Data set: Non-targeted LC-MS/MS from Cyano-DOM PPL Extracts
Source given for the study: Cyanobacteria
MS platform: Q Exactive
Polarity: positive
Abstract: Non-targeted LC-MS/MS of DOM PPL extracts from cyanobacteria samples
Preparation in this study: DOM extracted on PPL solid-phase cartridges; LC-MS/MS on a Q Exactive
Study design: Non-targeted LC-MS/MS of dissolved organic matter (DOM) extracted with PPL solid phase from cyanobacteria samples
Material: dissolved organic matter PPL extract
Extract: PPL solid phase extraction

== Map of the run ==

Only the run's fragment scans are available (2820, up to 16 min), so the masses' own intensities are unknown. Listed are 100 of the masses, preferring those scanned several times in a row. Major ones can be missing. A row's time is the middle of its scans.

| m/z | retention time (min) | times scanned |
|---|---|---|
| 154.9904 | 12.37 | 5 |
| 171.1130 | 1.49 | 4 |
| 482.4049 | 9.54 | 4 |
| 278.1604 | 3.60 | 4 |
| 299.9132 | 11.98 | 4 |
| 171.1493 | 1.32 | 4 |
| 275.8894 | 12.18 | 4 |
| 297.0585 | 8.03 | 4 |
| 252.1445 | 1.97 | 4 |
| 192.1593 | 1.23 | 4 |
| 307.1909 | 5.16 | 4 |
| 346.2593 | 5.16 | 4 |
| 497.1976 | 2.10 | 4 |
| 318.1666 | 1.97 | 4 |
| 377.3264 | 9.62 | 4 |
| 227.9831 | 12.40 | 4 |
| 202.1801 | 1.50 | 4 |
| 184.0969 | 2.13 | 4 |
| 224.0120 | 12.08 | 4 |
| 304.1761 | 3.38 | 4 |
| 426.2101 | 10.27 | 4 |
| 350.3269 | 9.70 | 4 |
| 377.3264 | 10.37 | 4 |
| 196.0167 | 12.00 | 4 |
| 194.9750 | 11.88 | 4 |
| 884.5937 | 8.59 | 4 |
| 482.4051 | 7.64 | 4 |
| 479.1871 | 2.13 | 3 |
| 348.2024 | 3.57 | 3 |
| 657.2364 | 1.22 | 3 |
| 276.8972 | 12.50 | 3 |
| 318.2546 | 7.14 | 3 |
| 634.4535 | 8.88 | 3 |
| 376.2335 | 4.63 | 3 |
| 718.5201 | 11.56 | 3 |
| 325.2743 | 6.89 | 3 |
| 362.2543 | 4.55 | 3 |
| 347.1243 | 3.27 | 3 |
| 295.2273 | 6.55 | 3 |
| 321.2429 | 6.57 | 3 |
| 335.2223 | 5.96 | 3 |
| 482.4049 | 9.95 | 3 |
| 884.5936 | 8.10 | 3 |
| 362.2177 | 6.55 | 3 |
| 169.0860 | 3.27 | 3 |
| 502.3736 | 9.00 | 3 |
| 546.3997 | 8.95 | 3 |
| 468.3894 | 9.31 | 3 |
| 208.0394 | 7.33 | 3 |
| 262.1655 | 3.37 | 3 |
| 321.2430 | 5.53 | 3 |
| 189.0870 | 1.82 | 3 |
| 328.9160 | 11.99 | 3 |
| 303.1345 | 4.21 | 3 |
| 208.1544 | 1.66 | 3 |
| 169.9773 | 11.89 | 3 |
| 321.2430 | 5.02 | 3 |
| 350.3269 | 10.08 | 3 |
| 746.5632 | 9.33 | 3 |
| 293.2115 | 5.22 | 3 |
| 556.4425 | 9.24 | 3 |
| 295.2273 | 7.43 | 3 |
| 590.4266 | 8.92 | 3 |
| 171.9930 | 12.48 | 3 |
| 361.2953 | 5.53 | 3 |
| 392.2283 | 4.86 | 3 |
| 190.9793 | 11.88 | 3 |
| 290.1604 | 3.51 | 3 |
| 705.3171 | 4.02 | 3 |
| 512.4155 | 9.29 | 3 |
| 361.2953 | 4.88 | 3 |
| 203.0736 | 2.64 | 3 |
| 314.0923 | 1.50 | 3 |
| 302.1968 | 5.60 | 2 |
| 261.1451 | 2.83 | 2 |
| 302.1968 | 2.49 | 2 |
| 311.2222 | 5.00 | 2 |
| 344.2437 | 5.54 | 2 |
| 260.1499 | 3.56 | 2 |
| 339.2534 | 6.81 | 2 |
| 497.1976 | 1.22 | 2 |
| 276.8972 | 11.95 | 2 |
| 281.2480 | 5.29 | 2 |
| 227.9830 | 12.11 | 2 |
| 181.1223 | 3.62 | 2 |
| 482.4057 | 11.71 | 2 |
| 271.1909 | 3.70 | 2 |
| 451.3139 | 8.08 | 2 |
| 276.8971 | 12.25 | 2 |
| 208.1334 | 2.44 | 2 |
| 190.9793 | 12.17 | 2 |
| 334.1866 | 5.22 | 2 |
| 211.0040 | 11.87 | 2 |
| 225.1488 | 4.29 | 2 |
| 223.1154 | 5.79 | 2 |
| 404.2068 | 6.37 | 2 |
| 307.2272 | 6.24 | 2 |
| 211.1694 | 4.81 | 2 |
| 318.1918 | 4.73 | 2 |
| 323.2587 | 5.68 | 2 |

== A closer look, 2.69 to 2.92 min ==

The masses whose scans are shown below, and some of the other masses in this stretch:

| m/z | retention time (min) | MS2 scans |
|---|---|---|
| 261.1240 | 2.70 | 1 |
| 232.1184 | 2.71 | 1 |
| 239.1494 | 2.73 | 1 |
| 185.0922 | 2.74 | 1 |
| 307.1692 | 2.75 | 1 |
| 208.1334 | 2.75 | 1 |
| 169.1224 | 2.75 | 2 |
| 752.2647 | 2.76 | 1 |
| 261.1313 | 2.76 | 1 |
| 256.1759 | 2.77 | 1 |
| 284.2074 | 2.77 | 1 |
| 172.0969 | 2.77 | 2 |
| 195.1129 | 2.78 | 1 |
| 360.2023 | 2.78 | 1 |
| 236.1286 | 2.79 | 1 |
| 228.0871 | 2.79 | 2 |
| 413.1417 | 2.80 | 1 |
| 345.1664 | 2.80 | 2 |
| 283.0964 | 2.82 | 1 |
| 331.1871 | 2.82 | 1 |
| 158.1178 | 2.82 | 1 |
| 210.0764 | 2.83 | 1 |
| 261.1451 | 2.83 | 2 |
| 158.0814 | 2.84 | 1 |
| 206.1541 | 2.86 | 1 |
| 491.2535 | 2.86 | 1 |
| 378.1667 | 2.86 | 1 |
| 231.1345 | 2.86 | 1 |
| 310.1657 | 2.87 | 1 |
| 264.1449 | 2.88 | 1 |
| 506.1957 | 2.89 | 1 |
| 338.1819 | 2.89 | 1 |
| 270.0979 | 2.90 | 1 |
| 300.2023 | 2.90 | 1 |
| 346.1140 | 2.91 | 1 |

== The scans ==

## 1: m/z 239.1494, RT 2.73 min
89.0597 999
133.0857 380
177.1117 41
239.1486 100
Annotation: The ion is C10H23O6+. Confidence 1.00. Likely class: Organooxygen compounds.
Peak assignments: 89.0597 C4H9O2+ loss of C6H14O4 | 133.0857 C6H13O3+ loss of C4H10O3 | 177.1117 C8H17O4+ loss of C2H6O2 | 239.1486 C10H23O6+ precursor

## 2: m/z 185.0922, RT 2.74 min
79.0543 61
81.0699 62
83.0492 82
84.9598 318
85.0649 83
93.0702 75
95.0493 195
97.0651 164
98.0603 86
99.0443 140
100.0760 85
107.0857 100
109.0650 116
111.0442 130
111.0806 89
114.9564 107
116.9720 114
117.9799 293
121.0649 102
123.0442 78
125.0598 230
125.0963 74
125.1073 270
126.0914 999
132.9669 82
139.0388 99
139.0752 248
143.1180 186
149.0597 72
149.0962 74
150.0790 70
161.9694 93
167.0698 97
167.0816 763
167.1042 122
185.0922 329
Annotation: Best ion formula, uncertain: C8H13N2O3+. Confidence 0.65.
Peak assignments: 79.0543 C6H7+ loss of C2H6N2O3 | 81.0699 C6H9+ loss of C2H4N2O3 | 83.0492 C5H7O+ loss of C3H6N2O2 | 85.0649 C5H9O+ loss of C3H4N2O2 | 93.0702 C7H9+ loss of CH4N2O3 | 95.0493 C6H7O+ loss of C2H6N2O2 | 97.0651 C6H9O+ loss of C2H4N2O2 | 98.0603 C5H8NO+ loss of C3H5NO2 | 99.0443 C5H7O2+ loss of C3H6N2O | 100.0760 C5H10NO+ loss of C3H3NO2 | 109.0650 C7H9O+ loss of CH4N2O2 | 111.0442 C6H7O2+ loss of C2H6N2O | 111.0806 C7H11O+ loss of CH2N2O2 | 123.0442 C7H7O2+ loss of CH6N2O | 125.0598 C7H9O2+ loss of CH4N2O | 126.0914 C7H12NO+ loss of CHNO2 | 139.0388 C7H7O3+ loss of CH6N2 | 167.0816 C8H11N2O2+ loss of H2O | 185.0922 C8H13N2O3+ precursor

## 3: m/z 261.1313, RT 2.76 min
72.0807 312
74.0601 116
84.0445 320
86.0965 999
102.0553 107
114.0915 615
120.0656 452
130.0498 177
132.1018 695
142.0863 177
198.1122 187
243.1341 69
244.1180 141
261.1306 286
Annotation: Fragments with one fitting formula: 142.0863 C7H12NO2+, 114.0915 C6H12NO+, 102.0553 C4H8NO2+, 86.0965 C5H12N+, 84.0445 C4H6NO+, 74.0601 C3H8NO+, 72.0807 C4H10N+. Often a marker: 86.0965 (leucine or isoleucine immonium), 84.0445 (glutamate or glutamine fragment); isomers are possible.

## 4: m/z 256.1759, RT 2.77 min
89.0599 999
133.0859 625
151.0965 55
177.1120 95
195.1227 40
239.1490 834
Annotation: pentaethylene glycol, OCCOCCOCCOCCOCCO; C10H22O6, [M+NH4]+. No standard was run. Confidence 0.91. Likely class: Organooxygen compounds.
Chance of each structure for C10H22O6 [M+NH4]+: pentaethylene glycol, OCCOCCOCCOCCOCCO 91% | something else 9%
Peak assignments: 89.0599 C4H9O2+ (*CCOCCO) | 133.0859 C6H13O3+ (*CCOCCOCCO) | 151.0965 C6H15O4+ (*OCCOCCOCCO) | 177.1120 C8H17O4+ (*CCOCCOCCOCCO) | 195.1227 C8H19O5+ (*OCCOCCOCCOCCO) | 239.1490 C10H23O6+ loss of NH3

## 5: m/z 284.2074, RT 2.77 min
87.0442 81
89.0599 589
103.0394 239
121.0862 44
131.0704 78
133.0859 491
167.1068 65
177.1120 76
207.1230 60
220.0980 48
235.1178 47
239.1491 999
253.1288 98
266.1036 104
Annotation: Tentatively 3,6,9,12,15-Pentaoxaheptadecan-1-ol, CCOCCOCCOCCOCCOCCO (C12H26O6, [M+NH4]+). Confidence 0.51. Likely class: Organooxygen compounds.
Chance of each structure for C12H26O6 [M+NH4]+: 3,6,9,12,15-Pentaoxaheptadecan-1-ol, CCOCCOCCOCCOCCOCCO 51% | something else 49%
Peak assignments: 87.0442 C4H7O2+ | 89.0599 C4H9O2+ | 103.0394 C4H7O3+ | 121.0862 C5H13O3+ loss of C7H17NO3 | 131.0704 C6H11O3+ | 133.0859 C6H13O3+ | 167.1068 C10H15O2+ | 207.1230 C9H19O5+ | 239.1491 C10H23O6+ loss of C2H7N

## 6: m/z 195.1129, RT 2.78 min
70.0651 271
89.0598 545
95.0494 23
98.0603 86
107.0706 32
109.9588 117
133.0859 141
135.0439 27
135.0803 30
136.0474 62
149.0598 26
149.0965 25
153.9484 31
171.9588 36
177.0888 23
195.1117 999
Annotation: Ion C10H15N2O2+, likely [M+H]+ of C10H14N2O2; structure open. Confidence 0.78. Likely class: Carboxylic acids and derivatives.
Chance of each structure for C10H14N2O2 [M+H]+: O=C1C2CCCN2C(=O)C2CCCN12 37% | C=CCC1NC(=O)C2CCCN2C1=O 5% | something else 58%
Peak assignments: 70.0651 C4H8N+ loss of C6H7NO2 | 95.0494 C6H7O+ loss of C4H8N2O | 98.0603 C5H8NO+ loss of C5H7NO | 135.0439 C8H7O2+ loss of C2H8N2 | 135.0803 C9H11O+ loss of CH4N2O | 149.0598 C9H9O2+ loss of CH6N2 | 195.1117 C10H15N2O2+ precursor

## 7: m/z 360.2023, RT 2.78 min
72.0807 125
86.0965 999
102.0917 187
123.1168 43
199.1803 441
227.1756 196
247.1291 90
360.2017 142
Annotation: Ion C17H30NO7+, likely [M+H]+ of C17H29NO7; structure open. This scan alone may not settle the call. Confidence 0.80.
Peak assignments: 72.0807 C4H10N+ | 86.0965 C5H12N+ | 102.0917 C5H12NO+ | 123.1168 C9H15+ | 360.2017 C17H30NO7+ precursor

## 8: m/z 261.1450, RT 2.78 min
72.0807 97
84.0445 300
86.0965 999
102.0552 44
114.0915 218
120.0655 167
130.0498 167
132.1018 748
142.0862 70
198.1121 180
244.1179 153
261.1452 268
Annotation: Putatively gamma-Glutamylleucine (C11H20N2O5, [M+H]+): CC(C)CC(N=C(O)CCC(N)C(=O)O)C(=O)O No standard was run, so an isomer is possible. Belongs to Carboxylic acids and derivatives.
Peak assignments: 84.0445 C4H6NO+ loss of C7H15NO4 | 86.0965 C5H12N+ loss of C6H9NO5 | 102.0552 C4H8NO2+ loss of C7H13NO3 | 130.0498 C5H8NO3+ loss of C6H13NO2 | 132.1018 C6H14NO2+ loss of C5H7NO3 | 198.1121 C10H16NO3+ loss of CH5NO2 | 244.1179 C11H18NO5+ loss of NH3 | 261.1452 C11H21N2O5+ precursor

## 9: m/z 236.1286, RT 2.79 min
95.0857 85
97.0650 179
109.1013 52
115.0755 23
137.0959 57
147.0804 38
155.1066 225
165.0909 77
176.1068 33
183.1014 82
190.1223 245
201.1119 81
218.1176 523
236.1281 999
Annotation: The ion is C13H18NO3+. Confidence 0.99.
Peak assignments: 95.0857 C7H11+ loss of C6H7NO3 | 97.0650 C6H9O+ loss of C7H9NO2 | 109.1013 C8H13+ loss of C5H5NO3 | 115.0755 C6H11O2+ loss of C7H7NO | 137.0959 C9H13O+ loss of C4H5NO2 | 147.0804 C10H11O+ loss of C3H7NO2 | 155.1066 C9H15O2+ loss of C4H3NO | 165.0909 C10H13O2+ loss of C3H5NO | 176.1068 C11H14NO+ loss of C2H4O2 | 183.1014 C10H15O3+ loss of C3H3N | 190.1223 C12H16NO+ loss of CH2O2 | 218.1176 C13H16NO2+ loss of H2O | 236.1281 C13H18NO3+ precursor

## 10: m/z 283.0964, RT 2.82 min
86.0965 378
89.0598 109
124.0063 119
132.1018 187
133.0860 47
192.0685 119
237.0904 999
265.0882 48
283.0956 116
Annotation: Ion C9H19N2O6S+, likely [M+H]+ of C9H18N2O6S; structure open. Confidence 0.98. Likely class: Carboxylic acids and derivatives.
Chance of each structure for C9H18N2O6S [M+H]+: CC(C)CC(NC(=O)C(N)CS(=O)(=O)O)C(=O)O (in silico) 13% | 2-[(2-amino-3-sulfopropanoyl)amino]-3-methylpentanoic acid, CCC(C)C(NC(=O)C(N)CS(=O)(=O)O)C(=O)O 9% | something else 78%
Peak assignments: 86.0965 C5H12N+ loss of C4H7NO6S | 89.0598 C4H9O2+ loss of C5H10N2O4S | 124.0063 C2H6NO3S+ loss of C7H13NO3 | 132.1018 C6H14NO2+ loss of C3H5NO4S | 133.0860 C6H13O3+ loss of C3H6N2O3S | 192.0685 C7H14NO3S+ loss of C2H5NO3 | 237.0904 C8H17N2O4S+ loss of CH2O2 | 283.0956 C9H19N2O6S+ precursor

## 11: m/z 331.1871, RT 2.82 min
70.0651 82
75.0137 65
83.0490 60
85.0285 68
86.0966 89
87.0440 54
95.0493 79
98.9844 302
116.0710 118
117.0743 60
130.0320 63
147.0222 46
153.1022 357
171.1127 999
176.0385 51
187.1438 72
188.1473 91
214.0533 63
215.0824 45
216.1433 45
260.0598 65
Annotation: Fragments with one fitting formula: 153.1022 C8H13N2O+, 116.0710 C5H10NO2+, 95.0493 C6H7O+, 87.0440 C4H7O2+, 86.0966 C5H12N+, 85.0285 C4H5O2+, 70.0651 C4H8N+.

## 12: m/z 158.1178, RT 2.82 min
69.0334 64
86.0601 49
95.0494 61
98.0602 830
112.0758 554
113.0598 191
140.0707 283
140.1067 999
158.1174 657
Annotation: Ion C8H16NO2+, likely [M+H]+ of C8H15NO2; structure open. Confidence 0.99. Likely class: Pyrrolidines.
Peak assignments: 69.0334 C4H5O+ loss of C4H11NO | 86.0601 C4H8NO+ loss of C4H8O | 95.0494 C6H7O+ | 98.0602 C5H8NO+ loss of C3H8O | 112.0758 C6H10NO+ loss of C2H6O | 113.0598 C6H9O2+ loss of C2H7N | 140.1067 C8H14NO+ loss of H2O | 158.1174 C8H16NO2+ precursor

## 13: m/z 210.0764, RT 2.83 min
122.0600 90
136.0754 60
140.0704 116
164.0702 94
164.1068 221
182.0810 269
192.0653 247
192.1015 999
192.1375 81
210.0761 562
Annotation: The ion is C10H12NO4+.

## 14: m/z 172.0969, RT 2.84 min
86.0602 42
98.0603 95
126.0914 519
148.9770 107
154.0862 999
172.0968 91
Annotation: Ion C8H14NO3+, likely [M+H]+ of C8H13NO3; structure open. Confidence 0.85.
Peak assignments: 86.0602 C4H8NO+ loss of C4H6O2 | 98.0603 C5H8NO+ loss of C3H6O2 | 126.0914 C7H12NO+ loss of CH2O2 | 154.0862 C8H12NO2+ loss of H2O | 172.0968 C8H14NO3+ precursor

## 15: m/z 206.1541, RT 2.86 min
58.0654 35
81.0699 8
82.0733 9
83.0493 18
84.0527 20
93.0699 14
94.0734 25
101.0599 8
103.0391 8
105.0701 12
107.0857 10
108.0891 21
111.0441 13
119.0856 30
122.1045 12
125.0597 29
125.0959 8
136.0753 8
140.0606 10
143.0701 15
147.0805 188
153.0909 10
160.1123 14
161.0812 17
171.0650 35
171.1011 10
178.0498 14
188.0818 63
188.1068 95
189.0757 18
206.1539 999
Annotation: The ion is C13H20NO+.

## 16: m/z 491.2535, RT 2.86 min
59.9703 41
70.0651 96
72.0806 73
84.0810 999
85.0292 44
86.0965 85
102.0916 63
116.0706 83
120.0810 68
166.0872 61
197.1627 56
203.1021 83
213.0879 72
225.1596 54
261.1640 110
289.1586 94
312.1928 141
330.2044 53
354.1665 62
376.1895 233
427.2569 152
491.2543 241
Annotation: Fragments with one fitting formula: 120.0810 C8H10N+, 116.0706 C5H10NO2+, 102.0916 C5H12NO+, 86.0965 C5H12N+, 84.0810 C5H10N+, 72.0806 C4H10N+, 70.0651 C4H8N+. Often a marker: 84.0810 (lysine or pipecolate immonium); isomers are possible.

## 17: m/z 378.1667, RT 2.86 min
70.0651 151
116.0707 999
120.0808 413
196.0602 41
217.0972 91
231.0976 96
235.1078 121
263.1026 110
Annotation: [M+H]+ of C18H23N3O6; a weak lead is Phe-Asp-Pro, NC(Cc1ccccc1)C(=O)NC(CC(=O)O)C(=O)N1CCCC1C(=O)O or something close to it. Confidence 0.52. Likely class: Carboxylic acids and derivatives.
Peak assignments: 70.0651 C4H8N+ | 116.0707 C5H10NO2+ | 120.0808 C8H10N+ | 196.0602 C9H10NO4+ loss of C9H14N2O2 | 217.0972 C12H13N2O2+ loss of C6H11NO4 | 231.0976 C9H15N2O5+ loss of C9H9NO | 235.1078 C12H15N2O3+ loss of C6H9NO3 | 263.1026 C13H15N2O4+ loss of C5H9NO2

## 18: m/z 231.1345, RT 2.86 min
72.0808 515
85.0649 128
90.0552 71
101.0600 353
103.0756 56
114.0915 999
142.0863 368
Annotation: Ion C10H19N2O4+, likely [M+H]+ of C10H18N2O4; structure open. Confidence 0.98. Likely class: Carboxylic acids and derivatives.
Peak assignments: 72.0808 C4H10N+ loss of C6H9NO4 | 85.0649 C5H9O+ loss of C5H10N2O3 | 90.0552 C3H8NO2+ loss of C7H11NO2 | 101.0600 C5H9O2+ loss of C5H10N2O2 | 103.0756 C5H11O2+ loss of C5H8N2O2 | 114.0915 C6H12NO+ loss of C4H7NO3 | 142.0863 C7H12NO2+ loss of C3H7NO2

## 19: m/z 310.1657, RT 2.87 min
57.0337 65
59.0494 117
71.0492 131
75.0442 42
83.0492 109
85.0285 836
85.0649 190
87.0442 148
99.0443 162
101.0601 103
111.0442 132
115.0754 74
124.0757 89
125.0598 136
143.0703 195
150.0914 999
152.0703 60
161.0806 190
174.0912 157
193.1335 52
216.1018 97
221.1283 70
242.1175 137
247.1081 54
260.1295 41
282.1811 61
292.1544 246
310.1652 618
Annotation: The ion is C16H24NO5+. Confidence 0.94.
Peak assignments: 57.0337 C3H5O+ | 59.0494 C3H7O+ | 71.0492 C4H7O+ | 75.0442 C3H7O2+ | 83.0492 C5H7O+ | 85.0285 C4H5O2+ | 85.0649 C5H9O+ | 87.0442 C4H7O2+ | 99.0443 C5H7O2+ | 101.0601 C5H9O2+ | 111.0442 C6H7O2+ loss of C10H17NO3 | 115.0754 C6H11O2+ loss of C10H13NO3 | 124.0757 C7H10NO+ loss of C9H14O4 | 125.0598 C7H9O2+ loss of C9H15NO3 | 143.0703 C7H11O3+ loss of C9H13NO2 | 150.0914 C9H12NO+ loss of C7H12O4 | 152.0703 C8H10NO2+ loss of C8H14O3 | 161.0806 C7H13O4+ loss of C9H11NO | 174.0912 C11H12NO+ loss of C5H12O4 | 216.1018 C13H14NO2+ | 242.1175 C15H16NO2+ | 260.1295 C15H18NO3+ | 292.1544 C16H22NO4+ loss of H2O | 310.1652 C16H24NO5+ precursor

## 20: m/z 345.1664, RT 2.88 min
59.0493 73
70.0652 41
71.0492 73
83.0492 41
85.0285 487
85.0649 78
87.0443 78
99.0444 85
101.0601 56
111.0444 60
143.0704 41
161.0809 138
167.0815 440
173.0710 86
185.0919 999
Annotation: Ranked ion formulas (unconfirmed): C15H25N2O7+ 0.65. If right, neutral C15H24N2O7, [M+H]+. If C15H25N2O7+: fragment formulas: 185.0919 C8H13N2O3+, 173.0710 C10H9N2O+, 167.0815 C8H11N2O2+, 161.0809 C7H13O4+, 143.0704 C7H11O3+, 111.0444 C6H7O2+, 101.0601 C5H9O2+, 99.0444 C5H7O2+, 87.0443 C4H7O2+, 85.0649 C5H9O+, 85.0285 C4H5O2+, 83.0492 C5H7O+, 71.0492 C4H7O+, 70.0652 C4H8N+, 59.0493 C3H7O+.

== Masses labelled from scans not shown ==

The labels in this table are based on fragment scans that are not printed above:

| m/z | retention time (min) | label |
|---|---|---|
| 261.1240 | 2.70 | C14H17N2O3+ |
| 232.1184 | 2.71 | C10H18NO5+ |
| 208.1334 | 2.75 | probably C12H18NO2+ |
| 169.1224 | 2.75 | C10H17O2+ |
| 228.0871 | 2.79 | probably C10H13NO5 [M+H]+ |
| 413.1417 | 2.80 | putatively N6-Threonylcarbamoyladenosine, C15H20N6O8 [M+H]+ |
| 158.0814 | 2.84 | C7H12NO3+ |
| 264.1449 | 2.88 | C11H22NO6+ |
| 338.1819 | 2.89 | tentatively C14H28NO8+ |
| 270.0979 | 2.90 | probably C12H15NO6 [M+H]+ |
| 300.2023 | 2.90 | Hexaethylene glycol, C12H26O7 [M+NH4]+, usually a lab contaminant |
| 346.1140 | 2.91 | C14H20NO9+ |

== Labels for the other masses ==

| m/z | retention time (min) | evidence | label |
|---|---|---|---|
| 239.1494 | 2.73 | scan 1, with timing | probably [M+H]+ of the molecule that gives 256.1759 (pentaethylene glycol), usually a lab contaminant |
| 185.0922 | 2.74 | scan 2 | tentatively C8H13N2O3+ |
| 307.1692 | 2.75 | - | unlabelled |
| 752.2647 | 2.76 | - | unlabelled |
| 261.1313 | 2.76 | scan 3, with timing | probably [M+Na]+ of the molecule that gives 256.1759 (pentaethylene glycol), usually a lab contaminant |
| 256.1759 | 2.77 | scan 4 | pentaethylene glycol, C10H22O6 [M+NH4]+, usually a lab contaminant |
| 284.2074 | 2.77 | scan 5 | tentatively 3,6,9,12,15-Pentaoxaheptadecan-1-ol, C12H26O6 [M+NH4]+, usually a lab contaminant |
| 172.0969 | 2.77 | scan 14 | probably C8H13NO3 [M+H]+, in a PEG-type series, so probably a contaminant |
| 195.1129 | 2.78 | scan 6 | probably C10H14N2O2 [M+H]+ |
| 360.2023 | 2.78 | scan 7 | probably C17H29NO7 [M+H]+ |
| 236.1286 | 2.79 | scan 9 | C13H18NO3+ |
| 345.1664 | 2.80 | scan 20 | unlabelled |
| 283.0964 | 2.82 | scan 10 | probably C9H18N2O6S [M+H]+ |
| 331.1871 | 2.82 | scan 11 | unlabelled |
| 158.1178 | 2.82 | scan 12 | probably C8H15NO2 [M+H]+ |
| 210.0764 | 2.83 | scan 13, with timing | probably [M+H-H2O]+ of the molecule that gives 228.0871 (C10H13NO5) |
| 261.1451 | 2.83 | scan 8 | putatively gamma-Glutamylleucine or an isomer, C11H20N2O5 [M+H]+ |
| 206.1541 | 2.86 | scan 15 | probably C13H20NO+ |
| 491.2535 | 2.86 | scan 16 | unlabelled |
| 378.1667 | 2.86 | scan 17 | tentatively Phe-Asp-Pro or an isomer, C18H23N3O6 [M+H]+ |
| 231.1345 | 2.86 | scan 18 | probably C10H18N2O4 [M+H]+ |
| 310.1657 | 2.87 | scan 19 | C16H24NO5+ |
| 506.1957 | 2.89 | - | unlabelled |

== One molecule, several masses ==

- At 2.77 min, 3 masses probably come from one molecule, pentaethylene glycol (C10H22O6), usually a lab contaminant: 256.1759 [M+NH4]+, 239.1494 [M+H]+ and 261.1313 [M+Na]+.
- At 2.79 min, 2 masses probably come from one molecule, C10H13NO5: 228.0871 [M+H]+ and 210.0764 [M+H-H2O]+.